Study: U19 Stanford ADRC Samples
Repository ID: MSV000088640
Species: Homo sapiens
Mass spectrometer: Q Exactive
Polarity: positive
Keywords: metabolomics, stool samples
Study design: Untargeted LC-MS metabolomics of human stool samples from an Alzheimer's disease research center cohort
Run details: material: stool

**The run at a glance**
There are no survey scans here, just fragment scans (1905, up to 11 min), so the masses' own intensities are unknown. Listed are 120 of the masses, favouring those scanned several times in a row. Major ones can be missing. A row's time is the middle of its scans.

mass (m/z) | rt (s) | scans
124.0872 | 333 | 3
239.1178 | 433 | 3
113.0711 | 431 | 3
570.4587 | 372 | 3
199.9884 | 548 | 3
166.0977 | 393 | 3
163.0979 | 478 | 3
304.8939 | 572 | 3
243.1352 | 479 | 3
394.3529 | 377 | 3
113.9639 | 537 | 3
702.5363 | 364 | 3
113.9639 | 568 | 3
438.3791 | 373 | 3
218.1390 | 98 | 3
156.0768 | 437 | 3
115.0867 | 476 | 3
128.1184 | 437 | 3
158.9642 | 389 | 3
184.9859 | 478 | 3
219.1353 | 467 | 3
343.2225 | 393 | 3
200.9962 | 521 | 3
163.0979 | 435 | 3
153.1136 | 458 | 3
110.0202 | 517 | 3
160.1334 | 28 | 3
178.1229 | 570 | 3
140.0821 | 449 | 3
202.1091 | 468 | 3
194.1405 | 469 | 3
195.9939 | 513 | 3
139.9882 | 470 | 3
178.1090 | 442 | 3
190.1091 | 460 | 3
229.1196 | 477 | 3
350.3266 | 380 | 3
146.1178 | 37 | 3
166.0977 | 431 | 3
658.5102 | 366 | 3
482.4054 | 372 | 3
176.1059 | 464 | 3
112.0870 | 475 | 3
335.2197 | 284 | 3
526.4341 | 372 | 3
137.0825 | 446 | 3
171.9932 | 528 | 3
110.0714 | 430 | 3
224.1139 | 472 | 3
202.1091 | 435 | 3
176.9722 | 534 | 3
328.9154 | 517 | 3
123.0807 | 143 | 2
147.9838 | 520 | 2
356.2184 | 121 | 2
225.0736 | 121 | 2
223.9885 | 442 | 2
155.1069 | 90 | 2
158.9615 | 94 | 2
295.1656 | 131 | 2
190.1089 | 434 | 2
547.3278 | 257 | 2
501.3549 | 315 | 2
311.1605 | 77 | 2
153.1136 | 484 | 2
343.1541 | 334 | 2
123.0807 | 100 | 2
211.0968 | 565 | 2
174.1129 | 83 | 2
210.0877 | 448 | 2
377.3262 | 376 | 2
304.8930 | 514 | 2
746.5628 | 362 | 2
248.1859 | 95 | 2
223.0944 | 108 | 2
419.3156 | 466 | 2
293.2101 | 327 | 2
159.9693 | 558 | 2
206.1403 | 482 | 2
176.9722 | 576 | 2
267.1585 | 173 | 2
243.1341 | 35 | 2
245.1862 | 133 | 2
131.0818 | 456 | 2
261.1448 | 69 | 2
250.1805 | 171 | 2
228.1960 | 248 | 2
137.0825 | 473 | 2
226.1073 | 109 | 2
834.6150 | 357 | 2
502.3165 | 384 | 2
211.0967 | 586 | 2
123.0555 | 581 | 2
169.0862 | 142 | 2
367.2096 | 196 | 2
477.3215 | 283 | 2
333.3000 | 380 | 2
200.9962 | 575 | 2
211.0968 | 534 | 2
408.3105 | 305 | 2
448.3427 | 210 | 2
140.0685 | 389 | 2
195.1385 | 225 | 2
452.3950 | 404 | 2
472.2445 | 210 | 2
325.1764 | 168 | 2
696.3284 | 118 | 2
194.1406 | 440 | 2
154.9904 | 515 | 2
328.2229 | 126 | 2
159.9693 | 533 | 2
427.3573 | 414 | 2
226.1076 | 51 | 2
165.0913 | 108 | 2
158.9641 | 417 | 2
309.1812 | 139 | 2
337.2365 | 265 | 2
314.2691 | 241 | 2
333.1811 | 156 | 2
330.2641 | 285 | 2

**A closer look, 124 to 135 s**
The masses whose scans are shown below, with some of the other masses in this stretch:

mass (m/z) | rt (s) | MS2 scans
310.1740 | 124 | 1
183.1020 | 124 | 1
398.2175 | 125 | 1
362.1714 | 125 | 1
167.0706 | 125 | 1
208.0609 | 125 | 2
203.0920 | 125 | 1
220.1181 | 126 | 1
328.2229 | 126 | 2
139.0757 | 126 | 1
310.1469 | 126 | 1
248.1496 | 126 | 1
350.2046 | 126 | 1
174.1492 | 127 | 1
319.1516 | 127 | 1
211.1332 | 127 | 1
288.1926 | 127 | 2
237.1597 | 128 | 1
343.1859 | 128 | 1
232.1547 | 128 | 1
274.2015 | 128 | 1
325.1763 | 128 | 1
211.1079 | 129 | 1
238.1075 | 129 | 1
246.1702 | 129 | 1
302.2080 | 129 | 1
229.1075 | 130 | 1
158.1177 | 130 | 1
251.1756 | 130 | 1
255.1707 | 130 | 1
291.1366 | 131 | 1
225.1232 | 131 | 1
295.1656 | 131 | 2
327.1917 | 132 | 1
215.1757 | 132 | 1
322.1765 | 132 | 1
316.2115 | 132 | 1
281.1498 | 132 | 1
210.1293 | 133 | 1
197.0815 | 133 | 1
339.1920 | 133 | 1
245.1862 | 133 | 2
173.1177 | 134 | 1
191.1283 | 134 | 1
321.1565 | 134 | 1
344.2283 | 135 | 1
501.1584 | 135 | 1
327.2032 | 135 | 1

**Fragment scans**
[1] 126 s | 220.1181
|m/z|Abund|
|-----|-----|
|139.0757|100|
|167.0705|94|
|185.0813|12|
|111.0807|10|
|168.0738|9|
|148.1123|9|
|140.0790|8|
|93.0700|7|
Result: C9H18NO5+; most likely C9H14O5 as [M+NH4]+. No structure assigned. Estimated probability 0.99.
Fragment ions:
- 185.0813 C9H13O4+ (loss of H2O + NH3)
- 167.0705 C9H11O3+ (loss of 2 H2O + NH3)
- 139.0757 C8H11O2+
- 111.0807 C7H11O+
- 93.0700 C7H9+
Ranked candidates for C9H14O5 [M+NH4]+:
- 4-oxononanedioic acid, O=C(O)CCCCC(=O)CCC(=O)O: 0.11
- 5-oxononanedioic acid, O=C(O)CCCC(=O)CCCC(=O)O: 0.05
- other: 0.84

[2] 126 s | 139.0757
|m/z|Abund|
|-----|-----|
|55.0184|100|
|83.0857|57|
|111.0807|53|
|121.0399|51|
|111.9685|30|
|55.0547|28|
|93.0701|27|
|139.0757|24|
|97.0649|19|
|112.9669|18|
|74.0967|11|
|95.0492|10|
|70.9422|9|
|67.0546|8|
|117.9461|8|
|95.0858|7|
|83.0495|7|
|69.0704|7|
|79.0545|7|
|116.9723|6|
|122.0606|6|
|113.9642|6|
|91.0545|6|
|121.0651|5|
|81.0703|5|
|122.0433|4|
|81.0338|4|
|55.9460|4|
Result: Ion formula C8H11O2+; adduct and structure open. May be an in-source fragment. Estimated probability 0.98.
Fragment ions:
- 139.0757 C8H11O2+ precursor
- 121.0651 C8H9O+ (loss of H2O)
- 111.0807 C7H11O+ (loss of CO)
- 97.0649 C6H9O+ (loss of C2H2O)
- 95.0858 C7H11+ (loss of CO2)
- 95.0492 C6H7O+ (loss of C2H4O)
- 93.0701 C7H9+ (loss of CH2O2)
- 91.0545 C7H7+ (loss of CH4O2)
- 83.0857 C6H11+ (loss of C2O2)
- 83.0495 C5H7O+ (loss of C3H4O)
- 81.0703 C6H9+ (loss of C2H2O2)
- 81.0338 C5H5O+ (loss of C3H6O)
- 79.0545 C6H7+ (loss of C2H4O2)
- 69.0704 C5H9+ (loss of C3H2O2)
- 67.0546 C5H7+ (loss of C3H4O2)
- 55.0547 C4H7+ (loss of C4H4O2)
- 55.0184 C3H3O+ (loss of C5H8O)

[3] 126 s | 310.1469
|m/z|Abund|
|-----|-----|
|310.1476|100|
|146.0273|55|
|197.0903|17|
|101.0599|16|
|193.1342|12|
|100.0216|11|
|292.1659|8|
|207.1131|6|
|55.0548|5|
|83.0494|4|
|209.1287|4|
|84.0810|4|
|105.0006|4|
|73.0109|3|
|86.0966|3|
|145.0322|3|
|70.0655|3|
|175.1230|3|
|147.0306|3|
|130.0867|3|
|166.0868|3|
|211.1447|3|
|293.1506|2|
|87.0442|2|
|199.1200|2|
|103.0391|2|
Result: By mass alone: 101.0599 C5H9O2+, 86.0966 C5H12N+, 84.0810 C5H10N+, 83.0494 C5H7O+, 70.0655 C4H8N+, 55.0548 C4H7+.

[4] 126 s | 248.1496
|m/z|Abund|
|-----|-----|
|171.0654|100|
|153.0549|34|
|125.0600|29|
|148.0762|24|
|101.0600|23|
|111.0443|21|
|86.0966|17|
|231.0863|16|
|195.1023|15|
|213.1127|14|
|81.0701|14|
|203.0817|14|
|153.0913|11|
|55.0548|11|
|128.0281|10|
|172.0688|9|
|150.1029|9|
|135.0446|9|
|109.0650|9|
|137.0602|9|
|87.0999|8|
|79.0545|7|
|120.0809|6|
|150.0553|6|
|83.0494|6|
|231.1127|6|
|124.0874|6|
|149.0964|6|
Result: Ion formula C11H22NO5+; adduct and structure open. Estimated probability 0.98.
Fragment ions:
- 213.1127 C11H17O4+ (loss of H2O + NH3)
- 195.1023 C11H15O3+ (loss of 2 H2O + NH3)
- 171.0654 C8H11O4+
- 153.0913 C9H13O2+
- 153.0549 C8H9O3+
- 150.0553 C8H8NO2+
- 149.0964 C10H13O+
- 137.0602 C8H9O2+
- 135.0446 C8H7O2+
- 125.0600 C7H9O2+
- 111.0443 C6H7O2+
- 109.0650 C7H9O+
- 101.0600 C5H9O2+
- 83.0494 C5H7O+
- 81.0701 C6H9+
- 79.0545 C6H7+
- 55.0548 C4H7+

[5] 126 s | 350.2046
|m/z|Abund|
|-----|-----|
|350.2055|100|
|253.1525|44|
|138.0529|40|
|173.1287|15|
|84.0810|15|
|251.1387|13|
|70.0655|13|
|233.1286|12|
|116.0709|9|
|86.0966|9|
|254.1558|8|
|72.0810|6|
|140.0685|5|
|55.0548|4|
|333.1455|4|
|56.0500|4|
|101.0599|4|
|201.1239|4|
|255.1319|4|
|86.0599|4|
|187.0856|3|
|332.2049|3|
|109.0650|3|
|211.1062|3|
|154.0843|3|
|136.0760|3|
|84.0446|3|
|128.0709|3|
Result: Best ion formula, uncertain: C16H29N3NaO4+. Estimated probability 0.59.
Fragment ions:
- 350.2055 C16H29N3NaO4+ precursor
- 255.1319 C10H20N2NaO4+ (loss of C6H9N)
- 253.1525 C11H22N2NaO3+ (loss of C5H7NO)
- 251.1387 C13H19N2O3+
- 233.1286 C13H17N2O2+
- 211.1062 C8H16N2NaO3+
- 201.1239 C9H17N2O3+
- 173.1287 C8H17N2O2+
- 154.0843 C6H13NNaO2+
- 140.0685 C5H11NNaO2+
- 138.0529 C5H9NNaO2+
- 136.0760 C8H10NO+
- 128.0709 C6H10NO2+
- 116.0709 C5H10NO2+
- 109.0650 C7H9O+
- 101.0599 C5H9O2+
- 86.0966 C5H12N+
- 86.0599 C4H8NO+
- 84.0810 C5H10N+
- 84.0446 C4H6NO+
- 72.0810 C4H10N+
- 70.0655 C4H8N+
- 56.0500 C3H6N+
- 55.0548 C4H7+
Ranked candidates for C16H29N3O4 [M+Na]+:
- Val-Leu-Pro, CC(C)CC(NC(=O)C(N)C(C)C)C(=O)N1CCCC1C(=O)O: 0.09
- Ile-Val-Pro, CCC(C)C(N)C(=O)NC(C(=O)N1CCCC1C(=O)O)C(C)C: 0.07
- Val-Ile-Pro, CCC(C)C(NC(=O)C(N)C(C)C)C(=O)N1CCCC1C(=O)O: 0.07
- Leu-Val-Pro, CC(C)CC(N)C(=O)NC(C(=O)N1CCCC1C(=O)O)C(C)C: 0.06
- other: 0.71

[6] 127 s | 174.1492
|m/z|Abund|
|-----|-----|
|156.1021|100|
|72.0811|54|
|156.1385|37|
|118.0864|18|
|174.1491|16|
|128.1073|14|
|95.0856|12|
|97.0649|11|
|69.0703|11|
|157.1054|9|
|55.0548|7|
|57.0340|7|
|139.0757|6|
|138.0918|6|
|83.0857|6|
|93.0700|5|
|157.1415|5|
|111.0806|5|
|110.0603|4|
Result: Ion formula C9H20NO2+; adduct and structure open. Estimated probability 1.00.
Fragment ions:
- 174.1491 C9H20NO2+ precursor
- 156.1385 C9H18NO+ (loss of H2O)
- 128.1073 C7H14NO+ (loss of C2H6O)
- 118.0864 C5H12NO2+ (loss of C4H8)
- 111.0806 C7H11O+
- 97.0649 C6H9O+
- 95.0856 C7H11+
- 93.0700 C7H9+
- 83.0857 C6H11+ (loss of C3H9NO2)
- 72.0811 C4H10N+
- 69.0703 C5H9+
- 57.0340 C3H5O+
- 55.0548 C4H7+
Ranked candidates for C9H19NO2 [M+H]+:
- 9-aminononanoic acid, NCCCCCCCCC(=O)O: 0.19
- other: 0.81

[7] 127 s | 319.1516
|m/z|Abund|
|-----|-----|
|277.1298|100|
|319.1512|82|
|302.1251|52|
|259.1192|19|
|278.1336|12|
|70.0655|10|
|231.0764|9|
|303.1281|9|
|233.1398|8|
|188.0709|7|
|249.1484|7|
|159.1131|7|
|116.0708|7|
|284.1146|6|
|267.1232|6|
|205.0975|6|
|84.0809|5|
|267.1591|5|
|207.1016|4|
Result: Best ion formula, uncertain: C14H19N6O3+. A better scan would help confirm this. Estimated probability 0.75.
Fragment ions:
- 319.1512 C14H19N6O3+ precursor
- 302.1251 C14H16N5O3+ (loss of NH3)
- 284.1146 C14H14N5O2+ (loss of H2O + NH3)
- 277.1298 C13H17N4O3+ (loss of CH2N2)
- 259.1192 C13H15N4O2+ (loss of CH4N2O)
- 233.1398 C12H17N4O+ (loss of C2H2N2O2)
- 231.0764 C12H11N2O3+ (loss of C2H8N4)
- 205.0975 C11H13N2O2+
- 188.0709 C11H10NO2+
- 159.1131 C7H15N2O2+
- 116.0708 C5H10NO2+
- 84.0809 C5H10N+
- 70.0655 C4H8N+

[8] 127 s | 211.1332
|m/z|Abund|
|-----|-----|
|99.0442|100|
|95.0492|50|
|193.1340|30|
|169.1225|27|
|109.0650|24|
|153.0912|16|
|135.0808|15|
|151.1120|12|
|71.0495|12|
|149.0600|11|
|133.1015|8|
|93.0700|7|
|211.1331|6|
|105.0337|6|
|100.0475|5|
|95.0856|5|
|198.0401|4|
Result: C12H19O3+; most likely C12H18O3 as [M+H]+. No structure assigned. Estimated probability 0.88.
Fragment ions:
- 211.1331 C12H19O3+ precursor
- 169.1225 C10H17O2+ (loss of C2H2O)
- 153.0912 C9H13O2+ (loss of C3H6O)
- 151.1120 C10H15O+ (loss of C2H4O2)
- 149.0600 C9H9O2+
- 135.0808 C9H11O+ (loss of C3H8O2)
- 133.1015 C10H13+ (loss of C2H6O3)
- 109.0650 C7H9O+
- 105.0337 C7H5O+
- 99.0442 C5H7O2+
- 95.0856 C7H11+
- 95.0492 C6H7O+
- 93.0700 C7H9+
- 71.0495 C4H7O+

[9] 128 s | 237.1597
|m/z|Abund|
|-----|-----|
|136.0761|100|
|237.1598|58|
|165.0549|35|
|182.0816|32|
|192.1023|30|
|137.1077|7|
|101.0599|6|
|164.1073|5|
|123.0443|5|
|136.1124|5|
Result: Best ion formula, uncertain: C13H21N2O2+. Estimated probability 0.51.
Fragment ions:
- 237.1598 C13H21N2O2+ precursor
- 192.1023 C11H14NO2+ (loss of C2H7N)
- 164.1073 C10H14NO+ (loss of C3H7NO)
- 137.1077 C8H13N2+
- 136.1124 C9H14N+
- 136.0761 C8H10NO+
- 123.0443 C7H7O2+
- 101.0599 C5H9O2+

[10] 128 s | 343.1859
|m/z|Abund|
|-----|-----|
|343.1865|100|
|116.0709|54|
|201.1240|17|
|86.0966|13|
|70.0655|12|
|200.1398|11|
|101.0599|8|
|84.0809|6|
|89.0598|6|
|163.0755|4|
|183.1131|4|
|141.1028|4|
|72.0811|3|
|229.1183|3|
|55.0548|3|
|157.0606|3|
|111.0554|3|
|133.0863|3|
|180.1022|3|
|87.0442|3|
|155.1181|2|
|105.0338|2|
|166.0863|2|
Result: Best ion formula, uncertain: C16H27N2O6+. A better scan would help confirm this. Estimated probability 0.71.
Fragment ions:
- 343.1865 C16H27N2O6+ precursor
- 229.1183 C10H17N2O4+
- 201.1240 C9H17N2O3+
- 183.1131 C9H15N2O2+
- 180.1022 C10H14NO2+
- 166.0863 C9H12NO2+
- 163.0755 C10H11O2+
- 157.0606 C6H9N2O3+
- 155.1181 C8H15N2O+
- 141.1028 C7H13N2O+
- 133.0863 C6H13O3+
- 116.0709 C5H10NO2+
- 111.0554 C5H7N2O+
- 105.0338 C7H5O+
- 101.0599 C5H9O2+
- 89.0598 C4H9O2+
- 87.0442 C4H7O2+
- 86.0966 C5H12N+
- 84.0809 C5H10N+
- 72.0811 C4H10N+
- 70.0655 C4H8N+
- 55.0548 C4H7+

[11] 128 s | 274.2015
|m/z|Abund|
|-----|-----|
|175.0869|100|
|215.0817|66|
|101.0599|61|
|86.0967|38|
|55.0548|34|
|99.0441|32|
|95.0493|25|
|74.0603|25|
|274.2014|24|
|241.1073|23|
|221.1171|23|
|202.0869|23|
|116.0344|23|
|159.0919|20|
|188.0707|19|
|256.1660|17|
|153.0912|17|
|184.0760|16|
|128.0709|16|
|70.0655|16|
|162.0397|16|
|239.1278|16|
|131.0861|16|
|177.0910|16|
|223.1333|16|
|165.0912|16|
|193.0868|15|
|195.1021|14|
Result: Best ion formula, uncertain: C14H28NO4+.

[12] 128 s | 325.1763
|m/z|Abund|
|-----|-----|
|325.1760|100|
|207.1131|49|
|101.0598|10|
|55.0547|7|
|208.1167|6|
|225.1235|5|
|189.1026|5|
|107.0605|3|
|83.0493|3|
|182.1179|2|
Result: Best ion formula, uncertain: C16H25N2O5+. A better scan would help confirm this. Estimated probability 0.78.
Fragment ions:
- 325.1760 C16H25N2O5+ precursor
- 225.1235 C11H17N2O3+
- 207.1131 C11H15N2O2+
- 189.1026 C11H13N2O+
- 182.1179 C10H16NO2+
- 107.0605 C6H7N2+
- 101.0598 C5H9O2+
- 83.0493 C5H7O+
- 55.0547 C4H7+

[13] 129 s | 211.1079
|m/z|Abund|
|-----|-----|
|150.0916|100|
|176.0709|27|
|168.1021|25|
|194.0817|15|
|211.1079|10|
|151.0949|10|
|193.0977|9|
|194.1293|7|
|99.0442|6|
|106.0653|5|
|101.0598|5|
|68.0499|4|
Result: Ion formula C10H15N2O3+; adduct and structure open. Estimated probability 1.00.
Fragment ions:
- 211.1079 C10H15N2O3+ precursor
- 194.0817 C10H12NO3+ (loss of NH3)
- 193.0977 C10H13N2O2+ (loss of H2O)
- 176.0709 C10H10NO2+ (loss of H2O + NH3)
- 168.1021 C9H14NO2+ (loss of HNCO)
- 150.0916 C9H12NO+ (loss of CH3NO2)
- 106.0653 C7H8N+
- 101.0598 C5H9O2+
- 99.0442 C5H7O2+
- 68.0499 C4H6N+

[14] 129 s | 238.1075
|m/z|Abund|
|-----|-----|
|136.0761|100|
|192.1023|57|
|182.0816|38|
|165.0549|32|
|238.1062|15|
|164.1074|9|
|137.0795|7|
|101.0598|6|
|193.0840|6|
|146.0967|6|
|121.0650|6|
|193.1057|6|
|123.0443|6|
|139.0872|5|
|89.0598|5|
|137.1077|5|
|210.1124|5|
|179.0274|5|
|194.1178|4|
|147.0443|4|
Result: C12H15NO4, [M+H]+: CCC(=O)NC(Cc1ccc(O)cc1)C(=O)O or an isomer (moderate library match).
Fragment ions:
- 238.1062 C12H16NO4+ precursor
- 192.1023 C11H14NO2+ (loss of CH2O2)
- 182.0816 C9H12NO3+ (loss of C3H4O)
- 165.0549 C9H9O3+ (loss of C3H7NO)
- 147.0443 C9H7O2+ (loss of C3H9NO2)
- 136.0761 C8H10NO+
- 123.0443 C7H7O2+
- 121.0650 C8H9O+
- 89.0598 C4H9O2+

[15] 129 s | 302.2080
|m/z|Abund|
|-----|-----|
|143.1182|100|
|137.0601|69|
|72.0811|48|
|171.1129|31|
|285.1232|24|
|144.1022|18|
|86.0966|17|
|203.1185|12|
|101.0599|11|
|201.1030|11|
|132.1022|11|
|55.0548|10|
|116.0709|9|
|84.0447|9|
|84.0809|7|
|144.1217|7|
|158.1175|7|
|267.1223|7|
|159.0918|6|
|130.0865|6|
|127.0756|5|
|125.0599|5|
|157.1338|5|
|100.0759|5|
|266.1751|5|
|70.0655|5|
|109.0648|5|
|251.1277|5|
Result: C14H28N3O4+; most likely C14H27N3O4 as [M+H]+. No structure assigned. Estimated probability 0.89.
Fragment ions:
- 203.1185 C12H15N2O+
- 171.1129 C8H15N2O2+
- 159.0918 C10H11N2+
- 158.1175 C8H16NO2+
- 157.1338 C8H17N2O+
- 144.1022 C7H14NO2+
- 143.1182 C7H15N2O+
- 137.0601 C8H9O2+
- 132.1022 C6H14NO2+
- 130.0865 C6H12NO2+
- 127.0756 C7H11O2+
- 125.0599 C7H9O2+
- 116.0709 C5H10NO2+
- 109.0648 C7H9O+
- 101.0599 C5H9O2+
- 100.0759 C5H10NO+
- 86.0966 C5H12N+
- 84.0809 C5H10N+
- 84.0447 C4H6NO+
- 72.0811 C4H10N+
- 70.0655 C4H8N+
- 55.0548 C4H7+
Ranked candidates for C14H27N3O4 [M+H]+:
- Ala-Val-Leu, CC(C)CC(NC(=O)C(NC(=O)C(C)N)C(C)C)C(=O)O: 0.18
- Ala-Val-Ile, CCC(C)C(NC(=O)C(NC(=O)C(C)N)C(C)C)C(=O)O: 0.09
- other: 0.73

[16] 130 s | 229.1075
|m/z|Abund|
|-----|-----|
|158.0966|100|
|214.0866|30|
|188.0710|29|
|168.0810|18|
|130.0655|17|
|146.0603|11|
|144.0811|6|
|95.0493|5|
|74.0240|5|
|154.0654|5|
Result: Best ion formula, uncertain: C11H17O5+. Another ion of the same compound would help confirm this. Some main peaks are unassigned, so the spectrum may be mixed.

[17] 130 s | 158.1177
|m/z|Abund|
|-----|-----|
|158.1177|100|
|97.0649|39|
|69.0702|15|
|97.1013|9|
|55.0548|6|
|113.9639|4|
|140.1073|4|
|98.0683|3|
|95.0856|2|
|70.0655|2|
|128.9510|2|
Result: Ion formula C8H16NO2+; adduct and structure open. Estimated probability 1.00.
Fragment ions:
- 158.1177 C8H16NO2+ precursor
- 140.1073 C8H14NO+ (loss of H2O)
- 97.1013 C7H13+ (loss of CH3NO2)
- 97.0649 C6H9O+ (loss of C2H7NO)
- 95.0856 C7H11+ (loss of CH5NO2)
- 70.0655 C4H8N+ (loss of C4H8O2)
- 69.0702 C5H9+ (loss of C3H7NO2)
- 55.0548 C4H7+

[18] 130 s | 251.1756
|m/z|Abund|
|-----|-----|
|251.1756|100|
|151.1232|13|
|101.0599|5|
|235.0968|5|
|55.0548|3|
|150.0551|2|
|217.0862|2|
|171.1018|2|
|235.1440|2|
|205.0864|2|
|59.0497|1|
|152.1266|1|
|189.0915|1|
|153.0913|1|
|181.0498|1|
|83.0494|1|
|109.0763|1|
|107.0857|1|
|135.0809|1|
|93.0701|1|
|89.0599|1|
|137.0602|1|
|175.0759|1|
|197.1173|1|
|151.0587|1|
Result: Ion formula C14H23N2O2+; adduct and structure open. Estimated probability 0.98.
Fragment ions:
- 251.1756 C14H23N2O2+ precursor
- 235.1440 C13H19N2O2+ (loss of CH4)
- 153.0913 C9H13O2+ (loss of C5H10N2)
- 151.1232 C9H15N2+
- 150.0551 C8H8NO2+
- 137.0602 C8H9O2+
- 135.0809 C9H11O+
- 109.0763 C6H9N2+
- 107.0857 C8H11+
- 101.0599 C5H9O2+
- 93.0701 C7H9+
- 83.0494 C5H7O+
- 59.0497 C3H7O+
- 55.0548 C4H7+

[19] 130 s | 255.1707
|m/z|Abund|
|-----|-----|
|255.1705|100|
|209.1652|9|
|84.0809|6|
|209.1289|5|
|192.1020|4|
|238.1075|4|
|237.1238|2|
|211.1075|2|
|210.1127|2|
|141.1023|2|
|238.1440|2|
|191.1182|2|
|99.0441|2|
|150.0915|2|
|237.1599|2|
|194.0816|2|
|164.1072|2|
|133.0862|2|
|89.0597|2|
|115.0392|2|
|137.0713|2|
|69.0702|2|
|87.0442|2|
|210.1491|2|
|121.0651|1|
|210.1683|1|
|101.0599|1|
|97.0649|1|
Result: Ion formula C13H23N2O3+; adduct and structure open. Estimated probability 0.97.
Fragment ions:
- 255.1705 C13H23N2O3+ precursor
- 238.1440 C13H20NO3+ (loss of NH3)
- 237.1599 C13H21N2O2+ (loss of H2O)
- 211.1075 C10H15N2O3+ (loss of C3H8)
- 210.1491 C12H20NO2+ (loss of CH3NO)
- 210.1127 C11H16NO3+ (loss of C2H7N)
- 209.1652 C12H21N2O+ (loss of CH2O2)
- 209.1289 C11H17N2O2+ (loss of C2H6O)
- 192.1020 C11H14NO2+
- 191.1182 C11H15N2O+
- 164.1072 C10H14NO+ (loss of C3H9NO2)
- 150.0915 C9H12NO+
- 141.1023 C7H13N2O+
- 137.0713 C7H9N2O+
- 121.0651 C8H9O+
- 115.0392 C5H7O3+
- 101.0599 C5H9O2+
- 99.0441 C5H7O2+
- 97.0649 C6H9O+
- 87.0442 C4H7O2+
- 84.0809 C5H10N+
- 69.0702 C5H9+
Ranked candidates for C13H22N2O3 [M+H]+:
- 2-amino-6-(3-cyclobut-2-en-1-ylpropanoylamino)hexanoic acid, NC(CCCCNC(=O)CCC1C=CC1)C(=O)O: 0.33
- other: 0.67

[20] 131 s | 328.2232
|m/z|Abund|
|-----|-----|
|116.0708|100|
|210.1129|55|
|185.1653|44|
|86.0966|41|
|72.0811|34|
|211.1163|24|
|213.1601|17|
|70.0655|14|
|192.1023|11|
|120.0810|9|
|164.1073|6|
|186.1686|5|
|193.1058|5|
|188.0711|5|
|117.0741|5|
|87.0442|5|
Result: C16H30N3O4+; most likely C16H29N3O4 as [M+H]+. No structure assigned. Estimated probability 0.94. Likely class: Carboxylic acids and derivatives.
Fragment ions:
- 213.1601 C11H21N2O2+
- 210.1129 C11H16NO3+
- 185.1653 C10H21N2O+
- 164.1073 C10H14NO+
- 120.0810 C8H10N+
- 116.0708 C5H10NO2+
- 87.0442 C4H7O2+
- 86.0966 C5H12N+
- 72.0811 C4H10N+
- 70.0655 C4H8N+
Ranked candidates for C16H29N3O4 [M+H]+:
- Ile-Val-Pro, CCC(C)C(N)C(=O)NC(C(=O)N1CCCC1C(=O)O)C(C)C: 0.10
- Val-Ile-Pro, CCC(C)C(NC(=O)C(N)C(C)C)C(=O)N1CCCC1C(=O)O: 0.08
- Leu-Val-Pro, CC(C)CC(N)C(=O)NC(C(=O)N1CCCC1C(=O)O)C(C)C: 0.06
- Val-Leu-Pro, CC(C)CC(NC(=O)C(N)C(C)C)C(=O)N1CCCC1C(=O)O: 0.04
- other: 0.72

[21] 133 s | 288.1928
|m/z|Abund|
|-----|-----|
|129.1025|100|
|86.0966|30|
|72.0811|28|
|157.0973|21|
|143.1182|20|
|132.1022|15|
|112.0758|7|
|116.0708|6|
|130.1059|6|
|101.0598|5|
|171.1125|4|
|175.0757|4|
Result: C13H26N3O4+; most likely C13H25N3O4 as [M+H]+. No structure assigned. Estimated probability 0.96. Likely class: Carboxylic acids and derivatives.
Fragment ions:
- 171.1125 C8H15N2O2+
- 157.0973 C7H13N2O2+
- 143.1182 C7H15N2O+
- 132.1022 C6H14NO2+
- 129.1025 C6H13N2O+
- 116.0708 C5H10NO2+
- 112.0758 C6H10NO+
- 101.0598 C5H9O2+
- 86.0966 C5H12N+
- 72.0811 C4H10N+
Ranked candidates for C13H25N3O4 [M+H]+:
- Gly-Val-Leu, CC(C)CC(NC(=O)C(NC(=O)CN)C(C)C)C(=O)O: 0.32
- Gly-Val-Ile, CCC(C)C(NC(=O)C(NC(=O)CN)C(C)C)C(=O)O: 0.07
- other: 0.61

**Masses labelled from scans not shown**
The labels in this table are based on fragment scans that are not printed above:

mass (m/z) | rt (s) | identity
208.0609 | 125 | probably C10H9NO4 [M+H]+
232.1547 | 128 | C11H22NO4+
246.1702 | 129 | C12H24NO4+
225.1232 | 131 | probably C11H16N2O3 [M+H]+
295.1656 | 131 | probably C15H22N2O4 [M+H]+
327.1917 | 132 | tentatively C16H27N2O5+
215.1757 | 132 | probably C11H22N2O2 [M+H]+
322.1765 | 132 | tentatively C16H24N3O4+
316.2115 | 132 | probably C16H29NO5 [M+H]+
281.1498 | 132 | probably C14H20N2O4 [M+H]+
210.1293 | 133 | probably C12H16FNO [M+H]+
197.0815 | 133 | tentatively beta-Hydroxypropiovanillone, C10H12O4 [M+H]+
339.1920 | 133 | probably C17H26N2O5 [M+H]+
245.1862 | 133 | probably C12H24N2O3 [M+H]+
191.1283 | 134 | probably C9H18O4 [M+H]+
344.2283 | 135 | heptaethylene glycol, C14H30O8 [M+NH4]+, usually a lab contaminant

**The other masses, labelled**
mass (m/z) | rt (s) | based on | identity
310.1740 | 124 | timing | probably [M+Na]+ of the molecule that gives 288.1926 (C13H25N3O4)
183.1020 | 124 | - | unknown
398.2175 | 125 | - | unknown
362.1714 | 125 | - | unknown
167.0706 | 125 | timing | probably [M+H-2H2O]+ of the molecule that gives 220.1181 (C9H14O5)
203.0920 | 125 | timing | probably [M+H]+ of the molecule that gives 220.1181 (C9H14O5)
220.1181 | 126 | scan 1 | probably C9H14O5 [M+NH4]+
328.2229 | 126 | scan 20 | probably C16H29N3O4 [M+H]+
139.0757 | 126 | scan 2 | probably C8H11O2+
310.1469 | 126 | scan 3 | unknown
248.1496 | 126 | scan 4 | C11H22NO5+
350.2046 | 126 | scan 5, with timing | probably [M+Na]+ of the molecule that gives 328.2229 (C16H29N3O4)
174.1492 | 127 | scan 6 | C9H20NO2+
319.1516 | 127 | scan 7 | tentatively C14H19N6O3+
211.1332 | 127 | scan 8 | probably C12H18O3 [M+H]+
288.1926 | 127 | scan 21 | probably C13H25N3O4 [M+H]+
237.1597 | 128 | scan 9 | tentatively C13H21N2O2+
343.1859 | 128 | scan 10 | tentatively C16H27N2O6+
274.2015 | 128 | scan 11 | tentatively C14H28NO4+
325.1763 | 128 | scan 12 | tentatively C16H25N2O5+
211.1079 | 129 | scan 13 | C10H15N2O3+
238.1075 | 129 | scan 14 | tentatively CCC(=O)NC(Cc1ccc(O)cc1)C(=O)O or an isomer, C12H15NO4 [M+H]+
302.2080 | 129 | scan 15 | probably C14H27N3O4 [M+H]+
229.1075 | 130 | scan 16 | tentatively C11H17O5+ (the spectrum may be mixed)
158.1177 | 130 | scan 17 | C8H16NO2+
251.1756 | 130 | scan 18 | C14H23N2O2+
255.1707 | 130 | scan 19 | C13H23N2O3+
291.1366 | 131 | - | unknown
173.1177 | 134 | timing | probably [M+H-H2O]+ of the molecule that gives 191.1283 (C9H18O4)
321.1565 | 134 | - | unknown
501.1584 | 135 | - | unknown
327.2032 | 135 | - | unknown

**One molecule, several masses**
- At 126 s, 3 masses probably come from one molecule, C9H14O5: 220.1181 [M+NH4]+, 203.0920 [M+H]+ and 167.0706 [M+H-2H2O]+.
- At 126 s, 2 masses probably come from one molecule, C16H29N3O4: 328.2229 [M+H]+ and 350.2046 [M+Na]+.
- At 127 s, 2 masses probably come from one molecule, C13H25N3O4: 288.1926 [M+H]+ and 310.1740 [M+Na]+.
- At 134 s, 2 masses probably come from one molecule, C9H18O4: 191.1283 [M+H]+ and 173.1177 [M+H-H2O]+.